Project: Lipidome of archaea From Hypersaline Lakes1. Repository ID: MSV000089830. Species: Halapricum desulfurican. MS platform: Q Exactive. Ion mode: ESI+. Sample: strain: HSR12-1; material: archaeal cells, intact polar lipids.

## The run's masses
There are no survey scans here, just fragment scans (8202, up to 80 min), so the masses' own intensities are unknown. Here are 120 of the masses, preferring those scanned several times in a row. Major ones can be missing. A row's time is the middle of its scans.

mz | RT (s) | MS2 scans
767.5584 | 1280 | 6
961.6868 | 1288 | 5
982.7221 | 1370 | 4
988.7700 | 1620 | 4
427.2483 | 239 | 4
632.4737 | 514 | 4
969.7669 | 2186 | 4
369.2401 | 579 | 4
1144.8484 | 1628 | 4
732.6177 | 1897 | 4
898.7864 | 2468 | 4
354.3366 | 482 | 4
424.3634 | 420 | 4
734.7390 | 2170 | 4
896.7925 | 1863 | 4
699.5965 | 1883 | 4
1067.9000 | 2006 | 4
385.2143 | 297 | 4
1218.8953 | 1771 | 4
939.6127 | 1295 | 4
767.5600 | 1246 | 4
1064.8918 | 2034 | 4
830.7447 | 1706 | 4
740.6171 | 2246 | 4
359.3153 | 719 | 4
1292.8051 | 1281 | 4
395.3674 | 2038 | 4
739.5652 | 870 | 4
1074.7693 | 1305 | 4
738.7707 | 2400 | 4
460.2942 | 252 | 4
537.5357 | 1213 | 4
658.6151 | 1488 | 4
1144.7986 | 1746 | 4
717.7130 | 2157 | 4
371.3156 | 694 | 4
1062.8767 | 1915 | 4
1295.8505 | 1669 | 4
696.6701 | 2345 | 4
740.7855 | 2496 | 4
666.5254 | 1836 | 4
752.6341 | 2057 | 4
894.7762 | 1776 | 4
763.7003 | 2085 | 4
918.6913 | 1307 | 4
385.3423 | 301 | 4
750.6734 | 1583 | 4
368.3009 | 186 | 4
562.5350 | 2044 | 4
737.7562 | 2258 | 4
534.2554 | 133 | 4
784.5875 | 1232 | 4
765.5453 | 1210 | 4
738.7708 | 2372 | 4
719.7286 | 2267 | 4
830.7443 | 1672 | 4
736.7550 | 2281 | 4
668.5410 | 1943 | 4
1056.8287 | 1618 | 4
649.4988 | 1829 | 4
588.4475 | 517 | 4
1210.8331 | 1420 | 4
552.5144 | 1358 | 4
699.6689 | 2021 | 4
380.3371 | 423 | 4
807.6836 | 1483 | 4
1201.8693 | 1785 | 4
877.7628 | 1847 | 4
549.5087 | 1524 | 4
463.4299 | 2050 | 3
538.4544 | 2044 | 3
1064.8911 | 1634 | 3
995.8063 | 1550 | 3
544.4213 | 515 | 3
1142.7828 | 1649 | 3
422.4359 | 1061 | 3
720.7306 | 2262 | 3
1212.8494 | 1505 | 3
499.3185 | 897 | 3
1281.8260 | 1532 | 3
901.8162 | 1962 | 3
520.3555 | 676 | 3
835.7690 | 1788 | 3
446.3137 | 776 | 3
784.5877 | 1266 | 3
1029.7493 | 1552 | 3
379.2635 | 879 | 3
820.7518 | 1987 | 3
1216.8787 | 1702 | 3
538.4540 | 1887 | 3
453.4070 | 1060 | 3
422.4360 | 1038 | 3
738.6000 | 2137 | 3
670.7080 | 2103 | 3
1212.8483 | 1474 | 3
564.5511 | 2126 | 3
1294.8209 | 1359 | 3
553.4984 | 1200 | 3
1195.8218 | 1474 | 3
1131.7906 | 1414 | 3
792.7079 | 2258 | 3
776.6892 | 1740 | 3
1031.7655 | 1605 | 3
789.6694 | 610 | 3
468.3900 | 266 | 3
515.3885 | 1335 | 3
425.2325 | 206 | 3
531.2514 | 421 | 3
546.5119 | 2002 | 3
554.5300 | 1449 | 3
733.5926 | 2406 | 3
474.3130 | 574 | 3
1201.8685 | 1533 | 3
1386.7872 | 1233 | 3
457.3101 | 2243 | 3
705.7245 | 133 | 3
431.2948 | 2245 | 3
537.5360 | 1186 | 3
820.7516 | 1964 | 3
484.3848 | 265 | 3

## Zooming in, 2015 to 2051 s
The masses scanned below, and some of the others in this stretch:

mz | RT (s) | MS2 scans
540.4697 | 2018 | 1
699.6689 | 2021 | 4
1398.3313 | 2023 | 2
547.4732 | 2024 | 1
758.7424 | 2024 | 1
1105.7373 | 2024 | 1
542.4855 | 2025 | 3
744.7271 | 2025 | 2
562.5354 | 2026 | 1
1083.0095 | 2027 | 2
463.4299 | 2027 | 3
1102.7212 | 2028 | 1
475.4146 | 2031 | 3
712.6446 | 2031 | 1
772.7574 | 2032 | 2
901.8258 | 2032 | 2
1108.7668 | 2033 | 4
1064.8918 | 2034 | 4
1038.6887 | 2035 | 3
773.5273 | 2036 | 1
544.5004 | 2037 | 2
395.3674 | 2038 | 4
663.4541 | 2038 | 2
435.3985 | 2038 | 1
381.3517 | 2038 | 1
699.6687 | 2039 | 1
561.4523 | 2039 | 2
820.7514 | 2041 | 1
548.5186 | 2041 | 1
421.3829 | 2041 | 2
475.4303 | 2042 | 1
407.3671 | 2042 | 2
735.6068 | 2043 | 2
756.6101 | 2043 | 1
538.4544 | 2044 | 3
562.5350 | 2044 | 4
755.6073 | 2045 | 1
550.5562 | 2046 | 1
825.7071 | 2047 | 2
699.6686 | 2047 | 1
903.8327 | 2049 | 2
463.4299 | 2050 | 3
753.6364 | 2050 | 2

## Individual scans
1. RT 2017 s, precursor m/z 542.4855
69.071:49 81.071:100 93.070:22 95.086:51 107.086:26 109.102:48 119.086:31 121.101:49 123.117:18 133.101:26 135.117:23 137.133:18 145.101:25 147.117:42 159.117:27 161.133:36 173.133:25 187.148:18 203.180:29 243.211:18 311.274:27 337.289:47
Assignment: By mass alone: 145.101 C11H13+, 137.133 C10H17+, 135.117 C10H15+, 133.101 C10H13+, 123.117 C9H15+, 121.101 C9H13+, 119.086 C9H11+, 109.102 C8H13+, 107.086 C8H11+, 95.086 C7H11+, 93.070 C7H9+, 81.071 C6H9+, 69.071 C5H9+.

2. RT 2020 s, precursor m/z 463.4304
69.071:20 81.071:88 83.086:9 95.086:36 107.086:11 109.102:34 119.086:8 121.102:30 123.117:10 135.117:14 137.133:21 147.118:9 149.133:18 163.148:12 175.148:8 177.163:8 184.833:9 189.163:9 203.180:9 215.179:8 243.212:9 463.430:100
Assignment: Ranked ion formulas (unconfirmed): C34H55+, score 0.72. Under C34H55+: assigned ions: 243.212 C18H27+, 203.180 C15H23+, 175.148 C13H19+, 163.148 C12H19+, 149.133 C11H17+, 147.118 C11H15+, 137.133 C10H17+, 135.117 C10H15+, 123.117 C9H15+, 121.102 C9H13+, 119.086 C9H11+, 109.102 C8H13+, 107.086 C8H11+, 95.086 C7H11+, 83.086 C6H11+, 81.071 C6H9+, 69.071 C5H9+.

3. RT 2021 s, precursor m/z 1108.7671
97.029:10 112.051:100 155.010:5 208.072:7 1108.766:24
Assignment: By mass alone: 112.051 C4H6N3O+, 97.029 C5H5O2+.

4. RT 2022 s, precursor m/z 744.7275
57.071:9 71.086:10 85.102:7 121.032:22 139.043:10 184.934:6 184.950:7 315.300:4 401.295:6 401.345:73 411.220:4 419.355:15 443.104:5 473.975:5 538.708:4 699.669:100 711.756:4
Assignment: By mass alone: 85.102 C6H13+, 71.086 C5H11+.

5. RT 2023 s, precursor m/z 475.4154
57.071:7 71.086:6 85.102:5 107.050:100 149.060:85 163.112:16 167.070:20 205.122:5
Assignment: [M+H]+ of C31H54O3; probably octadecyl 3-(3-tert-butyl-4-hydroxyphenyl)propanoate, CCCCCCCCCCCCCCCCCCOC(=O)CCc1ccc(O)c(C(C)(C)C)c1 or a near isomer.
Peak formulas, by exact mass: m/z 205.122 C13H17O2+; m/z 167.070 C9H11O3+; m/z 163.112 C11H15O+; m/z 149.060 C9H9O2+; m/z 107.050 C7H7O+; m/z 85.102 C6H13+; m/z 71.086 C5H11+; m/z 57.071 C4H9+

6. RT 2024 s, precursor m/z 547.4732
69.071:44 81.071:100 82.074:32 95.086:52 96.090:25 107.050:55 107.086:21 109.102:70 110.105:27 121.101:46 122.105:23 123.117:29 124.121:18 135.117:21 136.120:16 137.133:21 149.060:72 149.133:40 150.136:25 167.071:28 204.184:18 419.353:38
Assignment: Tentative composition C35H63O4+.
Peak formulas, by exact mass: m/z 167.071 C9H11O3+; m/z 149.133 C11H17+; m/z 149.060 C9H9O2+; m/z 137.133 C10H17+; m/z 135.117 C10H15+; m/z 123.117 C9H15+; m/z 121.101 C9H13+; m/z 109.102 C8H13+; m/z 107.086 C8H11+; m/z 107.050 C7H7O+; m/z 95.086 C7H11+; m/z 81.071 C6H9+; m/z 69.071 C5H9+

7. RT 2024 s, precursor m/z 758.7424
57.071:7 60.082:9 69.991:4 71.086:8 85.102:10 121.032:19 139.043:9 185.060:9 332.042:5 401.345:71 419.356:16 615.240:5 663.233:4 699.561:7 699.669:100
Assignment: By mass alone: 85.102 C6H13+, 60.082 C3H10N+, 57.071 C4H9+.

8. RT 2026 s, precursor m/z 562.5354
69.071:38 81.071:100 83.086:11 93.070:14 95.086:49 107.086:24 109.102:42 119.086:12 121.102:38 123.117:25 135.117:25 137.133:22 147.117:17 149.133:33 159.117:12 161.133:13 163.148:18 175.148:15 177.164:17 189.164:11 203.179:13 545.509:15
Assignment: The ion is C40H68N+.
Peak formulas, by exact mass: m/z 545.509 C40H65+ loss of NH3; m/z 189.164 C14H21+; m/z 175.148 C13H19+; m/z 163.148 C12H19+; m/z 161.133 C12H17+; m/z 159.117 C12H15+; m/z 149.133 C11H17+; m/z 147.117 C11H15+; m/z 137.133 C10H17+; m/z 135.117 C10H15+; m/z 123.117 C9H15+; m/z 121.102 C9H13+; m/z 119.086 C9H11+; m/z 109.102 C8H13+; m/z 107.086 C8H11+; m/z 95.086 C7H11+; m/z 93.070 C7H9+; m/z 83.086 C6H11+; m/z 81.071 C6H9+; m/z 69.071 C5H9+

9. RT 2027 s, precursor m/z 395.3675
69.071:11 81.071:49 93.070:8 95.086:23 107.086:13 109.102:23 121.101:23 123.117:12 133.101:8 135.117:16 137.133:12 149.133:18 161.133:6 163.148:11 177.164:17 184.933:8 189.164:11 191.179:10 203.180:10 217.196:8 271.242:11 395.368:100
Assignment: The ion is C29H47+.
Peak formulas, by exact mass: m/z 395.368 C29H47+ (precursor); m/z 217.196 C16H25+; m/z 203.180 C15H23+; m/z 191.179 C14H23+; m/z 189.164 C14H21+; m/z 177.164 C13H21+; m/z 163.148 C12H19+; m/z 161.133 C12H17+; m/z 149.133 C11H17+; m/z 137.133 C10H17+; m/z 135.117 C10H15+; m/z 133.101 C10H13+; m/z 123.117 C9H15+; m/z 121.101 C9H13+; m/z 109.102 C8H13+; m/z 107.086 C8H11+; m/z 95.086 C7H11+; m/z 93.070 C7H9+; m/z 81.071 C6H9+; m/z 69.071 C5H9+

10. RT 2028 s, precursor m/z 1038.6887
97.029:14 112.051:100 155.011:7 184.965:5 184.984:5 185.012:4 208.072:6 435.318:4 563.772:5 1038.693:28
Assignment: Tentatively CDP-2,3-bis-O-(phytanyl)-glycerol, CC(C)CCCC(C)CCCC(C)CCCC(C)CCOCC(COP(=O)(O)OP(=O)(O)OCC1OC(n2ccc(N)nc2=O)C(O)C1O)OCCC(C)CCCC(C)CCCC(C)CCCC(C)C or a related isomer (C52H101N3O13P2, [M+H]+).
Peak formulas, by exact mass: m/z 1038.693 C52H102N3O13P2+ (precursor); m/z 435.318 C23H49O3P2+; m/z 208.072 C9H10N3O3+; m/z 185.012 C6H6N2O3P+; m/z 155.011 C3H8O5P+; m/z 112.051 C4H6N3O+; m/z 97.029 C5H5O2+
Candidates for C52H101N3O13P2 [M+H]+, with the chance of each: CDP-2,3-bis-O-(phytanyl)-glycerol, CC(C)CCCC(C)CCCC(C)CCCC(C)CCOCC(COP(=O)(O)OP(=O)(O)OCC1OC(n2ccc(N)nc2=O)C(O)C1O)OCCC(C)CCCC(C)CCCC(C)CCCC(C)C: 35%; something else: 65%

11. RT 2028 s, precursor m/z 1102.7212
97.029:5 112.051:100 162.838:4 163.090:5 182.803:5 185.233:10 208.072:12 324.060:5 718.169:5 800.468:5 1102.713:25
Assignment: By mass alone: 112.051 C4H6N3O+, 97.029 C5H5O2+.

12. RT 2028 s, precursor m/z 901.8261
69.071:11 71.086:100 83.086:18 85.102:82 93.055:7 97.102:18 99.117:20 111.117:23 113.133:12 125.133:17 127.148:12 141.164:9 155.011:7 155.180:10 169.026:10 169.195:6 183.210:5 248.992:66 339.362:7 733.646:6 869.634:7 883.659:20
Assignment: By mass alone: 155.180 C11H23+, 127.148 C9H19+, 125.133 C9H17+, 113.133 C8H17+, 111.117 C8H15+, 99.117 C7H15+, 97.102 C7H13+, 93.055 C3H9O3+, 85.102 C6H13+, 83.086 C6H11+, 71.086 C5H11+, 69.071 C5H9+.

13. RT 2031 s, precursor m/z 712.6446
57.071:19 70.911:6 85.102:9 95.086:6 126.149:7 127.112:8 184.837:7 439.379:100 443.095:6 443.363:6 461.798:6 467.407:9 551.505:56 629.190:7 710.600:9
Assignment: [M+NH4]+ of TG 40:0, C43H82O6 (rule-based lipid annotation).
Peak formulas, by exact mass: m/z 551.505 C35H67O4+; m/z 127.112 C8H15O+; m/z 95.086 C7H11+; m/z 85.102 C6H13+; m/z 57.071 C4H9+

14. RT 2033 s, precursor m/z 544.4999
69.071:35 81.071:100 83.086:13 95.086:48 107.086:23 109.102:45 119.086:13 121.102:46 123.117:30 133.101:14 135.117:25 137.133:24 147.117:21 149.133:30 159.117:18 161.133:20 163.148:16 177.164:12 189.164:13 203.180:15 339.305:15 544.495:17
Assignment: By mass alone: 159.117 C12H15+, 149.133 C11H17+, 137.133 C10H17+, 135.117 C10H15+, 133.101 C10H13+, 123.117 C9H15+, 121.102 C9H13+, 119.086 C9H11+, 109.102 C8H13+, 107.086 C8H11+, 95.086 C7H11+, 83.086 C6H11+, 81.071 C6H9+.

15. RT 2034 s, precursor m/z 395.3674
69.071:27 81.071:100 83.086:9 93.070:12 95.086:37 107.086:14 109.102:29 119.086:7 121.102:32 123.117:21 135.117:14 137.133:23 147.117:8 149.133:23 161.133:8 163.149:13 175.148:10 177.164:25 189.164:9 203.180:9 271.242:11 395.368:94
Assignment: The ion is C29H47+. Class: Steroids and steroid derivatives.
Peak formulas, by exact mass: m/z 395.368 C29H47+ (precursor); m/z 203.180 C15H23+; m/z 189.164 C14H21+; m/z 177.164 C13H21+; m/z 175.148 C13H19+; m/z 163.149 C12H19+; m/z 161.133 C12H17+; m/z 149.133 C11H17+; m/z 147.117 C11H15+; m/z 137.133 C10H17+; m/z 135.117 C10H15+; m/z 123.117 C9H15+; m/z 121.102 C9H13+; m/z 119.086 C9H11+; m/z 109.102 C8H13+; m/z 107.086 C8H11+; m/z 95.086 C7H11+; m/z 93.070 C7H9+; m/z 83.086 C6H11+; m/z 81.071 C6H9+; m/z 69.071 C5H9+

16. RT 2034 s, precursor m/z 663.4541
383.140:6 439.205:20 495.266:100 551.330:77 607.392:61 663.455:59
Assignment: Tris(2,4-di-tert-butylphenyl)phosphate, C42H63O4P, [M+H]+, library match (level 2). SMILES CC(C)(C)c1ccc(OP(=O)(Oc2ccc(C(C)(C)C)cc2C(C)(C)C)Oc2ccc(C(C)(C)C)cc2C(C)(C)C)c(C(C)(C)C)c1.
Peak formulas, by exact mass: m/z 663.455 C42H64O4P+ (precursor); m/z 551.330 C34H48O4P+; m/z 439.205 C26H32O4P+

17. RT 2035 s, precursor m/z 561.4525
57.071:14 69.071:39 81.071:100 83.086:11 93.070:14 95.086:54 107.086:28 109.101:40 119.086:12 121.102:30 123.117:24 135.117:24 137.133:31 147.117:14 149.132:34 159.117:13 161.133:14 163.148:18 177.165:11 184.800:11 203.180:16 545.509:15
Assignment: C35H61O5+; most likely C35H60O5 as [M+H]+. No structure assigned.
Peak formulas, by exact mass: m/z 203.180 C15H23+; m/z 177.165 C13H21+; m/z 163.148 C12H19+; m/z 161.133 C12H17+; m/z 159.117 C12H15+; m/z 149.132 C11H17+; m/z 147.117 C11H15+; m/z 137.133 C10H17+; m/z 135.117 C10H15+; m/z 123.117 C9H15+; m/z 121.102 C9H13+; m/z 119.086 C9H11+; m/z 109.101 C8H13+; m/z 107.086 C8H11+; m/z 95.086 C7H11+; m/z 93.070 C7H9+; m/z 83.086 C6H11+; m/z 81.071 C6H9+; m/z 69.071 C5H9+; m/z 57.071 C4H9+

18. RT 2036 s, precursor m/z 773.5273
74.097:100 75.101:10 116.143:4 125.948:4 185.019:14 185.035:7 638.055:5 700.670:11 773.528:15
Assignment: Tentative composition C51H74KO3+. This ion alone may not settle the call. Much of the strong signal is not assigned to this ion.

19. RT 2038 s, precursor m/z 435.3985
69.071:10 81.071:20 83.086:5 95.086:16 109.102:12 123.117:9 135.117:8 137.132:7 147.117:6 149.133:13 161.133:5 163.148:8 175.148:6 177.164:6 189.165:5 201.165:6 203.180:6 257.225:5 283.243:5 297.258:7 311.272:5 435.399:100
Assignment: By mass alone: 163.148 C12H19+, 161.133 C12H17+, 147.117 C11H15+, 135.117 C10H15+, 109.102 C8H13+, 95.086 C7H11+, 83.086 C6H11+, 81.071 C6H9+.

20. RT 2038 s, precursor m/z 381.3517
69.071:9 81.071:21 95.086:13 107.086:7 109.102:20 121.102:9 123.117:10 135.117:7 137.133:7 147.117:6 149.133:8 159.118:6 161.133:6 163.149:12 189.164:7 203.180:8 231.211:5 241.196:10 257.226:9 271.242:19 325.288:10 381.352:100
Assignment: The ion is C28H45+. Class: Steroids and steroid derivatives.
Peak formulas, by exact mass: m/z 381.352 C28H45+ (precursor); m/z 271.242 C20H31+; m/z 241.196 C18H25+; m/z 203.180 C15H23+; m/z 189.164 C14H21+; m/z 163.149 C12H19+; m/z 161.133 C12H17+; m/z 159.118 C12H15+; m/z 149.133 C11H17+; m/z 147.117 C11H15+; m/z 137.133 C10H17+; m/z 135.117 C10H15+; m/z 123.117 C9H15+; m/z 121.102 C9H13+; m/z 109.102 C8H13+; m/z 107.086 C8H11+; m/z 95.086 C7H11+; m/z 81.071 C6H9+; m/z 69.071 C5H9+

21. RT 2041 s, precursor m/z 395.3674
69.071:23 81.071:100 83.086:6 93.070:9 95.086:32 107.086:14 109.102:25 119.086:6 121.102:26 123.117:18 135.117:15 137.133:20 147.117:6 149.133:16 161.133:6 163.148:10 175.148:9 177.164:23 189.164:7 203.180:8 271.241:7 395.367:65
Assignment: The ion is C29H47+.
Peak formulas, by exact mass: m/z 395.367 C29H47+ (precursor); m/z 203.180 C15H23+; m/z 189.164 C14H21+; m/z 177.164 C13H21+; m/z 175.148 C13H19+; m/z 163.148 C12H19+; m/z 161.133 C12H17+; m/z 149.133 C11H17+; m/z 147.117 C11H15+; m/z 137.133 C10H17+; m/z 135.117 C10H15+; m/z 123.117 C9H15+; m/z 121.102 C9H13+; m/z 119.086 C9H11+; m/z 109.102 C8H13+; m/z 107.086 C8H11+; m/z 95.086 C7H11+; m/z 93.070 C7H9+; m/z 83.086 C6H11+; m/z 81.071 C6H9+; m/z 69.071 C5H9+

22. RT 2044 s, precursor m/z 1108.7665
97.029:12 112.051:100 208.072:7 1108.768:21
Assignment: By mass alone: 112.051 C4H6N3O+, 97.029 C5H5O2+.

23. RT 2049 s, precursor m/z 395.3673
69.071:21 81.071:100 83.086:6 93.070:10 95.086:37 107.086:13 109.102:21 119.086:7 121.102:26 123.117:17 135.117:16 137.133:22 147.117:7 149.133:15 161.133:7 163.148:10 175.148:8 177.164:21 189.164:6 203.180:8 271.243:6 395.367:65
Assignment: The ion is C29H47+.
Peak formulas, by exact mass: m/z 395.367 C29H47+ (precursor); m/z 271.243 C20H31+; m/z 203.180 C15H23+; m/z 189.164 C14H21+; m/z 177.164 C13H21+; m/z 175.148 C13H19+; m/z 163.148 C12H19+; m/z 161.133 C12H17+; m/z 149.133 C11H17+; m/z 147.117 C11H15+; m/z 137.133 C10H17+; m/z 135.117 C10H15+; m/z 123.117 C9H15+; m/z 121.102 C9H13+; m/z 119.086 C9H11+; m/z 109.102 C8H13+; m/z 107.086 C8H11+; m/z 95.086 C7H11+; m/z 93.070 C7H9+; m/z 83.086 C6H11+; m/z 81.071 C6H9+; m/z 69.071 C5H9+

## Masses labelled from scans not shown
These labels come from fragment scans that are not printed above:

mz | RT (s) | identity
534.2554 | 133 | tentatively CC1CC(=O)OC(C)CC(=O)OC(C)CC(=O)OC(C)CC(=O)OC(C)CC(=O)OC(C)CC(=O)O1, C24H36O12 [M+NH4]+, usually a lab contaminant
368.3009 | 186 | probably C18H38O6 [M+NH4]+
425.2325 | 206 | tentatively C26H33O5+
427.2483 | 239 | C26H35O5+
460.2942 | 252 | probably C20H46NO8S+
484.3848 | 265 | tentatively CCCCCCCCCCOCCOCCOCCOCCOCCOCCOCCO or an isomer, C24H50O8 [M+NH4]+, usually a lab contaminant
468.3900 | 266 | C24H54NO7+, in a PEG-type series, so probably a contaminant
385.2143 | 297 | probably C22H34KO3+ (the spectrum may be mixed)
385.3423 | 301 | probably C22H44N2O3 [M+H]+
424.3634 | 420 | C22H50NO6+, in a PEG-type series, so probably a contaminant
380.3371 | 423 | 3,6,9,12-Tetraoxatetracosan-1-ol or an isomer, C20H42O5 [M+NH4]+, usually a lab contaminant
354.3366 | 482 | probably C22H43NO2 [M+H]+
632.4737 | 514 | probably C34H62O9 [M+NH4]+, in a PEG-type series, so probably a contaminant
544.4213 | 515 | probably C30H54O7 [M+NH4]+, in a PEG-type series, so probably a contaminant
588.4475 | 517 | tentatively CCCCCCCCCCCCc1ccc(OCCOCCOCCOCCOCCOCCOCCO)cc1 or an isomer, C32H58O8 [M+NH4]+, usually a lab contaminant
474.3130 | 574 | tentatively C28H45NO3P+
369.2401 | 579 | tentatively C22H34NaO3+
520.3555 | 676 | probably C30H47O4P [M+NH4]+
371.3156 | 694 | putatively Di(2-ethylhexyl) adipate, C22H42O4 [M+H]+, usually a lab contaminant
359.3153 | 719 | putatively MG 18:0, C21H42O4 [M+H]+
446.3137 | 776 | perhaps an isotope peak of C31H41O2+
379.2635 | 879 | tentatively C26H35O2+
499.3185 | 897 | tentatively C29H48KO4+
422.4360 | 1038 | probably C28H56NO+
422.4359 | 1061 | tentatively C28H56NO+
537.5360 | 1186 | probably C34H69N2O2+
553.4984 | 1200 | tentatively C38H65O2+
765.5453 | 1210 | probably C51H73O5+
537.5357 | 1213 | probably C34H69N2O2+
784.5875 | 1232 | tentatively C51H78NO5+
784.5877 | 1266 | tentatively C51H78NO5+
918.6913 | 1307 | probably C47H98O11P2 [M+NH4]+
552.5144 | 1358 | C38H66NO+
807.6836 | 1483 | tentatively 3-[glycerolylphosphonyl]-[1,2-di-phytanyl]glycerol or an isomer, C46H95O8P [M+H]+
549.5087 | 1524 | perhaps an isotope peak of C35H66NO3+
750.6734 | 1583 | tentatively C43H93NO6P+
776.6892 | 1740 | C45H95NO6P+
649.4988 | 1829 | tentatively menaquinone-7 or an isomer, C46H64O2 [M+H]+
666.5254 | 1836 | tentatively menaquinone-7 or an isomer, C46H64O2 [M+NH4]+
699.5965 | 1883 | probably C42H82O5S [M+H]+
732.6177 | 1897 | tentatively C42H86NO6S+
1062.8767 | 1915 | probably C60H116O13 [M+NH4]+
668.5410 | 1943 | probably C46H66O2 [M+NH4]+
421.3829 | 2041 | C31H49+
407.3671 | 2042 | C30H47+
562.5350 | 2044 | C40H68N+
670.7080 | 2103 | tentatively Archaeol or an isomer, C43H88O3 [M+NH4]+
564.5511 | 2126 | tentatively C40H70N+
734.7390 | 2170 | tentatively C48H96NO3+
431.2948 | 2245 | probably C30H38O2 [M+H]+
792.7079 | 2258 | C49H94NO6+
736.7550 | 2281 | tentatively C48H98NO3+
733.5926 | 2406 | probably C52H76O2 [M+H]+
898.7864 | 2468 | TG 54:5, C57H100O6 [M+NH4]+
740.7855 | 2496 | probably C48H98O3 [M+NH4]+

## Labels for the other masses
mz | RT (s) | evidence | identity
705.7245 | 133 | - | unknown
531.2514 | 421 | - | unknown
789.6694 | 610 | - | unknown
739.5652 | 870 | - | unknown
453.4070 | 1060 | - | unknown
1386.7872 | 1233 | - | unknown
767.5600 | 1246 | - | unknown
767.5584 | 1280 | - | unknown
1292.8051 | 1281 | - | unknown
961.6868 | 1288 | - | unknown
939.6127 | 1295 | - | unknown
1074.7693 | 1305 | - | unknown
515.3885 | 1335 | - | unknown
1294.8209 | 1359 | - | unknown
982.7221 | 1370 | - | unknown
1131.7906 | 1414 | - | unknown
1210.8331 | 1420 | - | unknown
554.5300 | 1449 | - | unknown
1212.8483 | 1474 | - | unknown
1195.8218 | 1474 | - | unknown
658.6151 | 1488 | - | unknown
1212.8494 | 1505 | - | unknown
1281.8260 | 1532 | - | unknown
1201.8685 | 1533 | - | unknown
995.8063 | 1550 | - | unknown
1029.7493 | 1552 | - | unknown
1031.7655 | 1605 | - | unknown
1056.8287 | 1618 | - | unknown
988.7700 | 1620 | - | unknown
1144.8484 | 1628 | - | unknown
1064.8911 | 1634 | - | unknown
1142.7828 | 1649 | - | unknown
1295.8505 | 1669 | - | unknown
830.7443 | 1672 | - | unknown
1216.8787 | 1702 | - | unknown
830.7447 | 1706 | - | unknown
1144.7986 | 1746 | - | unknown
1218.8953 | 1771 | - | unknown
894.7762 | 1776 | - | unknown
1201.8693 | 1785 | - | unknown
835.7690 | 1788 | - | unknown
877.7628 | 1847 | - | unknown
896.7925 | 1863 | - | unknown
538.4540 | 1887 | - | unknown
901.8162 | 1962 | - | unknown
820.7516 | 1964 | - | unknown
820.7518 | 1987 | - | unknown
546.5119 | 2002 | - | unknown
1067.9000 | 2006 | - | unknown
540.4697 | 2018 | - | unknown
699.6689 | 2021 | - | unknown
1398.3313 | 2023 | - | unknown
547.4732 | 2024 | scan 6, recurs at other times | tentatively C35H63O4+ (perhaps background, or a peak's tail)
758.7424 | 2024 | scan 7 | unknown
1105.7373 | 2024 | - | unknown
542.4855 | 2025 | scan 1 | unknown
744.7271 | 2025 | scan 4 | unknown
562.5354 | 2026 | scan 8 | C40H68N+
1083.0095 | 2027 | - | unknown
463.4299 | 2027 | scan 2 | unknown
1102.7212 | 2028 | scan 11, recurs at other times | unknown (perhaps background, or a peak's tail)
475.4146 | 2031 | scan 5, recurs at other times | likely octadecyl 3-(3-tert-butyl-4-hydroxyphenyl)propanoate or an isomer, C31H54O3 [M+H]+, usually a lab contaminant (perhaps background, or a peak's tail)
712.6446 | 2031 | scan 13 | TG 40:0, C43H82O6 [M+NH4]+
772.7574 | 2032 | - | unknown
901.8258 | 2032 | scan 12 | unknown
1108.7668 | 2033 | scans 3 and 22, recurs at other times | unknown (perhaps background, or a peak's tail)
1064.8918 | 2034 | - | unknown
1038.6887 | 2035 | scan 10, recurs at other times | tentatively CDP-2,3-bis-O-(phytanyl)-glycerol or an isomer, C52H101N3O13P2 [M+H]+ (perhaps background, or a peak's tail)
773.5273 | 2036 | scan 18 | tentatively C51H74KO3+ (the spectrum may be mixed)
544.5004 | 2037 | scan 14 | unknown
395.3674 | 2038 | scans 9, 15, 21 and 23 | C29H47+
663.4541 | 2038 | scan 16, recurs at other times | putatively Tris(2,4-di-tert-butylphenyl)phosphate, C42H63O4P [M+H]+, usually a lab contaminant (perhaps background, or a peak's tail)
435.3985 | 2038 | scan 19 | unknown
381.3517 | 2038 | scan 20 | C28H45+
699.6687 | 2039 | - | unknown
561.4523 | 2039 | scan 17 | probably C35H60O5 [M+H]+
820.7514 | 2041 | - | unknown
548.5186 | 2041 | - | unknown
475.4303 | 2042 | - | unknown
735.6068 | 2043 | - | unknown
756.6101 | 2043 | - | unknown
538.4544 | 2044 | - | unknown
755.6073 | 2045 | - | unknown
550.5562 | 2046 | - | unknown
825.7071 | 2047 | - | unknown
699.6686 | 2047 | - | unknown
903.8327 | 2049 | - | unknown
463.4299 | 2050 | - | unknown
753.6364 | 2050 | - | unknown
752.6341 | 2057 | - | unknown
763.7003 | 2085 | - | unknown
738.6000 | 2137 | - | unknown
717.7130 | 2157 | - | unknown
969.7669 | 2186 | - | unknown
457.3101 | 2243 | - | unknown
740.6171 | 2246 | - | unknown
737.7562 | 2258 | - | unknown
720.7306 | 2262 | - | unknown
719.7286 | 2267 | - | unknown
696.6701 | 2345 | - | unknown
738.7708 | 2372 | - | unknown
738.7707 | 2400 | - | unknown